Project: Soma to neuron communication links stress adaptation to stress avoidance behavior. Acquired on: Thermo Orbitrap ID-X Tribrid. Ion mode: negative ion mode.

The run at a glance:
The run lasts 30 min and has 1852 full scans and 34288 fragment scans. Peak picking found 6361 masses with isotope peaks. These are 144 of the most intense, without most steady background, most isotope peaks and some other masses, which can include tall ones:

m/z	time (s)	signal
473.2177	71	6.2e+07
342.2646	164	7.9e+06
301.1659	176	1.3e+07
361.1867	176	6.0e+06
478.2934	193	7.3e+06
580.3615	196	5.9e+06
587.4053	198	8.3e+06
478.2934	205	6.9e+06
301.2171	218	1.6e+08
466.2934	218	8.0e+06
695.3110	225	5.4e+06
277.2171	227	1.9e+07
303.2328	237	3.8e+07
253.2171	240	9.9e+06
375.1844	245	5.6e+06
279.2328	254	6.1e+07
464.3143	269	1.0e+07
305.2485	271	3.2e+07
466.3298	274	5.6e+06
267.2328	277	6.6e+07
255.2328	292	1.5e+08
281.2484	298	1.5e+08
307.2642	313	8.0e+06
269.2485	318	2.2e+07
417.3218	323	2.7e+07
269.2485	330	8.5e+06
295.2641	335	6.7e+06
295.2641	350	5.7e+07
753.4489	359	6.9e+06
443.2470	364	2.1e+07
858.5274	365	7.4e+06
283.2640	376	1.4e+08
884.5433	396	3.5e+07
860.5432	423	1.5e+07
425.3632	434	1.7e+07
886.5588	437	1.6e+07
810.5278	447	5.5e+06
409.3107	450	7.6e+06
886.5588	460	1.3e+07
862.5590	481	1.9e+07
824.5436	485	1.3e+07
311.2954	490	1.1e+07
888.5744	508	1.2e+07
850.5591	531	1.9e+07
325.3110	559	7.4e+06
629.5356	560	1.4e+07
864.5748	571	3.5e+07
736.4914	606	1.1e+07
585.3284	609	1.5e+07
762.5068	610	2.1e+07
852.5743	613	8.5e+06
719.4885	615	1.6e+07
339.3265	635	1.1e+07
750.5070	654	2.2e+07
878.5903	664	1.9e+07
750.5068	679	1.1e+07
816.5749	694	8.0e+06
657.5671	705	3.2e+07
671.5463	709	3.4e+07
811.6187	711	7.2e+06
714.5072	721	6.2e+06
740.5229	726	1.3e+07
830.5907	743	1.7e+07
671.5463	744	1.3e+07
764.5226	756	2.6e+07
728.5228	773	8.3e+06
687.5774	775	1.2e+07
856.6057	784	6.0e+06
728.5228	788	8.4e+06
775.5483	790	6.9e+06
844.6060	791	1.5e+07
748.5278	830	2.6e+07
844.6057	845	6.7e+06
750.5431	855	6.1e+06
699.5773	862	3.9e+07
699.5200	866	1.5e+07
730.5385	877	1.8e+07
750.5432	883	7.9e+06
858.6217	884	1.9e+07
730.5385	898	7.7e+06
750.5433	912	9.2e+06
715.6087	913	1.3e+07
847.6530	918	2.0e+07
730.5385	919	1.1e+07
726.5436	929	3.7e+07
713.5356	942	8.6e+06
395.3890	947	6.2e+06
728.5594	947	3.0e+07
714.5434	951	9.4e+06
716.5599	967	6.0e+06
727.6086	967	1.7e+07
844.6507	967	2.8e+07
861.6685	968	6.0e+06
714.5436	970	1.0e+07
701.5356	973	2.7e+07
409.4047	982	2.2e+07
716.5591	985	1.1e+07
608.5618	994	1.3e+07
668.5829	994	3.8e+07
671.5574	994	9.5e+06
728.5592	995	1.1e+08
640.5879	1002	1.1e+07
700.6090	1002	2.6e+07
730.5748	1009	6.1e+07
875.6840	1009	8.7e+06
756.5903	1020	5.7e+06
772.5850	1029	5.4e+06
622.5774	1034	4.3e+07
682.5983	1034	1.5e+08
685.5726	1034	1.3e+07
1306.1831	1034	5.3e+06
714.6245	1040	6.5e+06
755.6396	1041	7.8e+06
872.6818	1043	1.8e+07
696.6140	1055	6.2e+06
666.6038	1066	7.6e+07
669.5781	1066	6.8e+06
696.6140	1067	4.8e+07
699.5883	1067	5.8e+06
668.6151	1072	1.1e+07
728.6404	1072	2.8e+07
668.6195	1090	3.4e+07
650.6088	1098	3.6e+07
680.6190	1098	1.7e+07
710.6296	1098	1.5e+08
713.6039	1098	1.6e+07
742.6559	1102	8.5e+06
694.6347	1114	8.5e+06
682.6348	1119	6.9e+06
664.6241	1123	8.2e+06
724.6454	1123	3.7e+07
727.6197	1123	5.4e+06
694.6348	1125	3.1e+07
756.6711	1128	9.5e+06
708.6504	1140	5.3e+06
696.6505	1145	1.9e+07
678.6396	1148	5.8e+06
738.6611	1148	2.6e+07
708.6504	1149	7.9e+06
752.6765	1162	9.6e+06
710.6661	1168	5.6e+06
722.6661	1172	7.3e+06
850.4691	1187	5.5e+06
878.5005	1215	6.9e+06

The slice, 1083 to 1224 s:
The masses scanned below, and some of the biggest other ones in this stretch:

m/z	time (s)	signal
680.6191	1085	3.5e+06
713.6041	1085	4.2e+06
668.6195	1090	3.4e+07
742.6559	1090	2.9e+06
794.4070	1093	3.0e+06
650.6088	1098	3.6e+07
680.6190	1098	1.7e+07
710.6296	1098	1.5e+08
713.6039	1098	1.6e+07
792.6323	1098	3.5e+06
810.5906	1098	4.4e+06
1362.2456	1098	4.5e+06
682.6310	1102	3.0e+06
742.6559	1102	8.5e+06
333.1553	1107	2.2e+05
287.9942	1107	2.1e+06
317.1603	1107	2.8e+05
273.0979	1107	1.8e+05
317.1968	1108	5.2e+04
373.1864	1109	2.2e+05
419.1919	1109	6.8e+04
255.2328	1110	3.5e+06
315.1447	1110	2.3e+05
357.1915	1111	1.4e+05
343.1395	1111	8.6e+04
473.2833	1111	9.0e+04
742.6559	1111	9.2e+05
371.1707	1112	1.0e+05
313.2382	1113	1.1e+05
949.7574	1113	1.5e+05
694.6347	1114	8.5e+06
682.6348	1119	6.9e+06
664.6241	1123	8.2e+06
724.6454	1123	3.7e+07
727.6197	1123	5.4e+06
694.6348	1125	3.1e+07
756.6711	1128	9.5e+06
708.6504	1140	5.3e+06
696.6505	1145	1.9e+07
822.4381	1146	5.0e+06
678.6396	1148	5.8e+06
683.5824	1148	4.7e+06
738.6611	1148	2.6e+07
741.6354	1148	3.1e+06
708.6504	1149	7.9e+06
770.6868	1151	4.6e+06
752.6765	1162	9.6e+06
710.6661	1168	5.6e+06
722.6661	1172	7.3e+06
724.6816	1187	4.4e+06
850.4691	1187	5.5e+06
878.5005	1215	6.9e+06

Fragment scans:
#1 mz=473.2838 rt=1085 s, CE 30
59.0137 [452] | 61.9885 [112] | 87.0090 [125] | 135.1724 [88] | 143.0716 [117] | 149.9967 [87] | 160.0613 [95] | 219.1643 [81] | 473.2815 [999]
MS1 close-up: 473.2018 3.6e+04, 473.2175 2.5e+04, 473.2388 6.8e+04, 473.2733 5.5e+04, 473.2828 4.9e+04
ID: Unassigned. The spectrum may be mixed.

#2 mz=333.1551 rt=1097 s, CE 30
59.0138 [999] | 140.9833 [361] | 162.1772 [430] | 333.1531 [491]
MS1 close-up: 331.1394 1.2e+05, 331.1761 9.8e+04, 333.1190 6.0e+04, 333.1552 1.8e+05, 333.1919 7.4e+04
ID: Tentative composition C15H25O8-.
Peak assignments: 333.1531: C15H25O8- (precursor); 59.0138: C2H3O2-

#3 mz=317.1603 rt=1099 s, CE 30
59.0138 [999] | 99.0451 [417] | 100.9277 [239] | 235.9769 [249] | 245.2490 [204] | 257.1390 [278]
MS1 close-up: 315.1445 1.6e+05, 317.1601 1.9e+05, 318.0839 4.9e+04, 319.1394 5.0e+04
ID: Tentative composition C15H25O7-.
Peak assignments: 257.1390: C13H21O5-; 99.0451: C5H7O2-; 59.0138: C2H3O2-

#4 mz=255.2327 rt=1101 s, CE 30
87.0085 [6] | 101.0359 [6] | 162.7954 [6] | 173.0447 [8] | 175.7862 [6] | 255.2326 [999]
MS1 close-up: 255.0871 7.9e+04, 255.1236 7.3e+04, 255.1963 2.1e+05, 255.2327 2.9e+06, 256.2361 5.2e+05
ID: Tentative composition C16H31O2-. A better scan would help confirm this.

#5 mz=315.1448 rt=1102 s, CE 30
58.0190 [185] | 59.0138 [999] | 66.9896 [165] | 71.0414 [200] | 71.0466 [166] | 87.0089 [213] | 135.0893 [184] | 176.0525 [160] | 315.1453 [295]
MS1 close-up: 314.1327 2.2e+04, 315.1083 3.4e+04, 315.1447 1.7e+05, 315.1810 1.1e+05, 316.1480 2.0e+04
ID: Composition C15H23O7-; not identified further. A better scan would help confirm this.
Peak assignments: 315.1453: C15H23O7- (precursor); 87.0089: C3H3O3-; 59.0138: C2H3O2-

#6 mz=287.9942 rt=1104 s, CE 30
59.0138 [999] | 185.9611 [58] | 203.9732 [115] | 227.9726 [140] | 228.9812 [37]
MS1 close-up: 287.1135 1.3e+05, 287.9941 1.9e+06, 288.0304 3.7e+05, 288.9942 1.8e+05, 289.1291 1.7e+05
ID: Neutral losses: C2H4O2 to 227.9726.

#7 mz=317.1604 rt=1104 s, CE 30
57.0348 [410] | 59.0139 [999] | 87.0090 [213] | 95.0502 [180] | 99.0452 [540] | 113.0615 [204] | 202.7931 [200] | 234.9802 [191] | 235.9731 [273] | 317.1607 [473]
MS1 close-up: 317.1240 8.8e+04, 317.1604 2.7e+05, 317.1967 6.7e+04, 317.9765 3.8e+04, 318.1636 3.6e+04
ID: Tentative composition C15H25O7-.
Peak assignments: 317.1607: C15H25O7- (precursor); 113.0615: C6H9O2-; 99.0452: C5H7O2-; 95.0502: C6H7O-; 87.0090: C3H3O3-; 59.0139: C2H3O2-; 57.0348: C3H5O-

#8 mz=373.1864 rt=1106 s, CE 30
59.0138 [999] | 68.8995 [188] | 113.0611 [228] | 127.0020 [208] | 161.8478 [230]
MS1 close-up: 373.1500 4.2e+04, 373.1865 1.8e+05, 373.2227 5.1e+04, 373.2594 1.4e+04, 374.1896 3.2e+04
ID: Composition C18H29O8-; not identified further.
Peak assignments: 113.0611: C6H9O2-; 59.0138: C2H3O2-

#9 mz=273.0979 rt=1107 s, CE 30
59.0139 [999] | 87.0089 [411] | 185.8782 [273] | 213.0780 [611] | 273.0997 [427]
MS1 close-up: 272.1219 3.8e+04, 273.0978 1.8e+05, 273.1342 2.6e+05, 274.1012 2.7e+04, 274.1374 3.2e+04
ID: Composition C12H17O7-; not identified further. A better scan would help confirm this. The spectrum may be mixed.
Peak assignments: 273.0997: C12H17O7- (precursor); 87.0089: C3H3O3-; 59.0139: C2H3O2-

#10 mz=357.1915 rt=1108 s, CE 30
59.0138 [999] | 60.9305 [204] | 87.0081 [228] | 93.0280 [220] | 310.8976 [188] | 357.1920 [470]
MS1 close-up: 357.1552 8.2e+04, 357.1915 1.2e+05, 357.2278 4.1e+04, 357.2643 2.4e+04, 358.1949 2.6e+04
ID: Composition C18H29O7-; not identified further.
Peak assignments: 357.1920: C18H29O7- (precursor); 87.0081: C3H3O3-; 59.0138: C2H3O2-

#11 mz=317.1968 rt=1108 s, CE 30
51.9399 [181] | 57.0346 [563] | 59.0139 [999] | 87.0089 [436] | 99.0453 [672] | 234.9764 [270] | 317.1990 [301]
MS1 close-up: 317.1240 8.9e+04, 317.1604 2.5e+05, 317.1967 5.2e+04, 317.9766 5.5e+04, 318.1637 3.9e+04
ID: Composition C16H29O6-; not identified further.
Peak assignments: 317.1990: C16H29O6- (precursor); 99.0453: C5H7O2-; 87.0089: C3H3O3-; 59.0139: C2H3O2-; 57.0346: C3H5O-

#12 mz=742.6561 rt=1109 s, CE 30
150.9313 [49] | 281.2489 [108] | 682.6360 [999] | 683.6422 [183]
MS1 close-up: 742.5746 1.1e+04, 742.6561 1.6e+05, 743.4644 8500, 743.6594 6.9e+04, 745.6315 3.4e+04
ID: Lipid Cer 42:0;O4 (C42H85NO5, [M+CH3COO]-); chains and positions are not fixed.
Peak assignments: 682.6360: C42H84NO5-; 281.2489: C18H33O2-

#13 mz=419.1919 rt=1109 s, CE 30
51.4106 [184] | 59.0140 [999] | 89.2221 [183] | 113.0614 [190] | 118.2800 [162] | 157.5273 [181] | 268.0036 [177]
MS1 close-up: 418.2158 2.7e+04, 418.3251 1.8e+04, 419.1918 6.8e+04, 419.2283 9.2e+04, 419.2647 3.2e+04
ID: Tentative composition C19H31O10-. The spectrum may be mixed.
Peak assignments: 113.0614: C6H9O2-; 59.0140: C2H3O2-

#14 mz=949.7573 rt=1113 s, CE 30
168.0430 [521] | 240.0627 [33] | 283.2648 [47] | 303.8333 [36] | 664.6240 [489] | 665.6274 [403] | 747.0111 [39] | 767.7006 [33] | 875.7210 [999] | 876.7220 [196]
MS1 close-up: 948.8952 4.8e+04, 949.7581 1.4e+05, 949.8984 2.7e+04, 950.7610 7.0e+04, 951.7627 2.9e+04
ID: Ion C52H106N2O10P-, likely [M+CH3COO]- of C50H103N2O8P; structure open.
Peak assignments: 875.7210: C49H100N2O8P-; 664.6240: C42H82NO4-; 283.2648: C18H35O2-; 168.0430: C4H11NO4P-

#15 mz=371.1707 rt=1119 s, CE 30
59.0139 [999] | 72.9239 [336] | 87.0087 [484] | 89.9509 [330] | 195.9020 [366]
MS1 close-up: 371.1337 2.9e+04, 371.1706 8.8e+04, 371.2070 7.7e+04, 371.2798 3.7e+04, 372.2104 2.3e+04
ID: Tentative composition C18H27O8-. The spectrum may be mixed.
Peak assignments: 87.0087: C3H3O3-; 59.0139: C2H3O2-

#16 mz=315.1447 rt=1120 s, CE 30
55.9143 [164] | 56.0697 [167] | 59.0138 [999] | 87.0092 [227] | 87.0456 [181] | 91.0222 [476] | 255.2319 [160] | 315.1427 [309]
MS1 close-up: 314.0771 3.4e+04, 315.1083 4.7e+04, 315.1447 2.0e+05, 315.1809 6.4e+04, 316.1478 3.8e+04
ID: Tentative composition C15H23O7-. A better scan would help confirm this.
Peak assignments: 315.1427: C15H23O7- (precursor); 87.0456: C4H7O2-; 87.0092: C3H3O3-; 59.0138: C2H3O2-

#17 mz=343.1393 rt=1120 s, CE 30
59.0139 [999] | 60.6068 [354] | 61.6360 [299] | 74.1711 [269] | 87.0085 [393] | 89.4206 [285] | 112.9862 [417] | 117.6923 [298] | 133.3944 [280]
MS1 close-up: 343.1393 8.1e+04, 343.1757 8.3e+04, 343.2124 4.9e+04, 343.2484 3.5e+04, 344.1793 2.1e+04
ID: Tentative composition C16H23O8-. Some main peaks are unassigned, so the spectrum may be mixed. The spectrum may be mixed.

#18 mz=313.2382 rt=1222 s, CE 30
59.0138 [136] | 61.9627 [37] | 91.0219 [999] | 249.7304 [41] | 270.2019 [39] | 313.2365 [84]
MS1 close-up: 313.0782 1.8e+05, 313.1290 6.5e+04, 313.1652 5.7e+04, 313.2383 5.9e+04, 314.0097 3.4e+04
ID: Tentative composition C18H33O4-. A better scan would help confirm this. Some main peaks are unassigned, so the spectrum may be mixed. The spectrum may be mixed.

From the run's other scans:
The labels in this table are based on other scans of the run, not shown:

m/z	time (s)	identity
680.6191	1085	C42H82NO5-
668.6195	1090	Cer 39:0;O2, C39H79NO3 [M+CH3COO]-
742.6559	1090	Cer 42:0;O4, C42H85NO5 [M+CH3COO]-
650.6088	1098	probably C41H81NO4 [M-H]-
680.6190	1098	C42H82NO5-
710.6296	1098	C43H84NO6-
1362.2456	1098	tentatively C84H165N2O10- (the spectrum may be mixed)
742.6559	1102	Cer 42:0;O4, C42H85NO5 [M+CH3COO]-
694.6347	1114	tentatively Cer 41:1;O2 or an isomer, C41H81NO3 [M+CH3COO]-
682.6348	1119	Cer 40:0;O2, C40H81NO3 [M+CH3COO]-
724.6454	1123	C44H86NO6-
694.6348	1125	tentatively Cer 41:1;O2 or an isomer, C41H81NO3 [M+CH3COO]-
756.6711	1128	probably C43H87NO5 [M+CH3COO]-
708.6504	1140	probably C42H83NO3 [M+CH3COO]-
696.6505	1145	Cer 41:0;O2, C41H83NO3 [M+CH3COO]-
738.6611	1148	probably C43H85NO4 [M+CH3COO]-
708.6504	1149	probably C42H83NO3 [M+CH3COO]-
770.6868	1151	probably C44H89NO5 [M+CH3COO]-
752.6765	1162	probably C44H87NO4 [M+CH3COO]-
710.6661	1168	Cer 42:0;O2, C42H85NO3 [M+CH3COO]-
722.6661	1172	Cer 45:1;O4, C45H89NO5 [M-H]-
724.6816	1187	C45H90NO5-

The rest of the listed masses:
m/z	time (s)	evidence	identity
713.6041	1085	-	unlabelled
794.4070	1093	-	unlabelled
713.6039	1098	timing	probably [M+NO3]- of the molecule that gives 650.6088 (C41H81NO4)
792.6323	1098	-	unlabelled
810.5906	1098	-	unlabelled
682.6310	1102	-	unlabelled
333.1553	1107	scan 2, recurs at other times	tentatively C15H25O8- (perhaps background, or a peak's tail)
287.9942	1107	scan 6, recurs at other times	unlabelled (perhaps background, or a peak's tail)
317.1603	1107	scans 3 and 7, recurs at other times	tentatively C15H25O7- (perhaps background, or a peak's tail)
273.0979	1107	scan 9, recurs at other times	probably C12H17O7- (the spectrum may be mixed) (perhaps background, or a peak's tail)
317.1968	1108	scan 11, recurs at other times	C16H29O6- (perhaps background, or a peak's tail)
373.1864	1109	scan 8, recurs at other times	C18H29O8- (perhaps background, or a peak's tail)
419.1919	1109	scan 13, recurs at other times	tentatively C19H31O10- (the spectrum may be mixed) (perhaps background, or a peak's tail)
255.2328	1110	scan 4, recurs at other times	tentatively C16H31O2- (perhaps background, or a peak's tail)
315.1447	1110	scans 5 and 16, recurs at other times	probably C15H23O7- (perhaps background, or a peak's tail)
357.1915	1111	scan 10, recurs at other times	C18H29O7- (perhaps background, or a peak's tail)
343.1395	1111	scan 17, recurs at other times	tentatively C16H23O8- (the spectrum may be mixed) (perhaps background, or a peak's tail)
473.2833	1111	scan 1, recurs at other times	unlabelled (perhaps background, or a peak's tail)
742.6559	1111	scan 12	Cer 42:0;O4, C42H85NO5 [M+CH3COO]-
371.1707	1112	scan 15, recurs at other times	tentatively C18H27O8- (the spectrum may be mixed) (perhaps background, or a peak's tail)
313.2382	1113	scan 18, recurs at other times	tentatively C18H33O4- (the spectrum may be mixed) (perhaps background, or a peak's tail)
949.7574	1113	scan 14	probably C50H103N2O8P [M+CH3COO]-
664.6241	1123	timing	probably [M-H]- of the molecule that gives 724.6454 (C42H83NO4)
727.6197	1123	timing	probably [M+NO3]- of the molecule that gives 724.6454 (C42H83NO4)
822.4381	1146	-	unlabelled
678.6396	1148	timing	probably [M-H]- of the molecule that gives 738.6611 (C43H85NO4)
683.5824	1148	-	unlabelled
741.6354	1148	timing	probably [M+NO3]- of the molecule that gives 738.6611 (C43H85NO4)
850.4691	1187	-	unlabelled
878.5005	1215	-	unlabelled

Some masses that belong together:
- At 1098 s, 2 masses probably come from one molecule, C41H81NO4: 650.6088 [M-H]- and 713.6039 [M+NO3]-.
- At 1123 s, 3 masses probably come from one molecule, C42H83NO4: 724.6454 [M+CH3COO]-, 664.6241 [M-H]- and 727.6197 [M+NO3]-.
- At 1148 s, 3 masses probably come from one molecule, C43H85NO4: 738.6611 [M+CH3COO]-, 678.6396 [M-H]- and 741.6354 [M+NO3]-.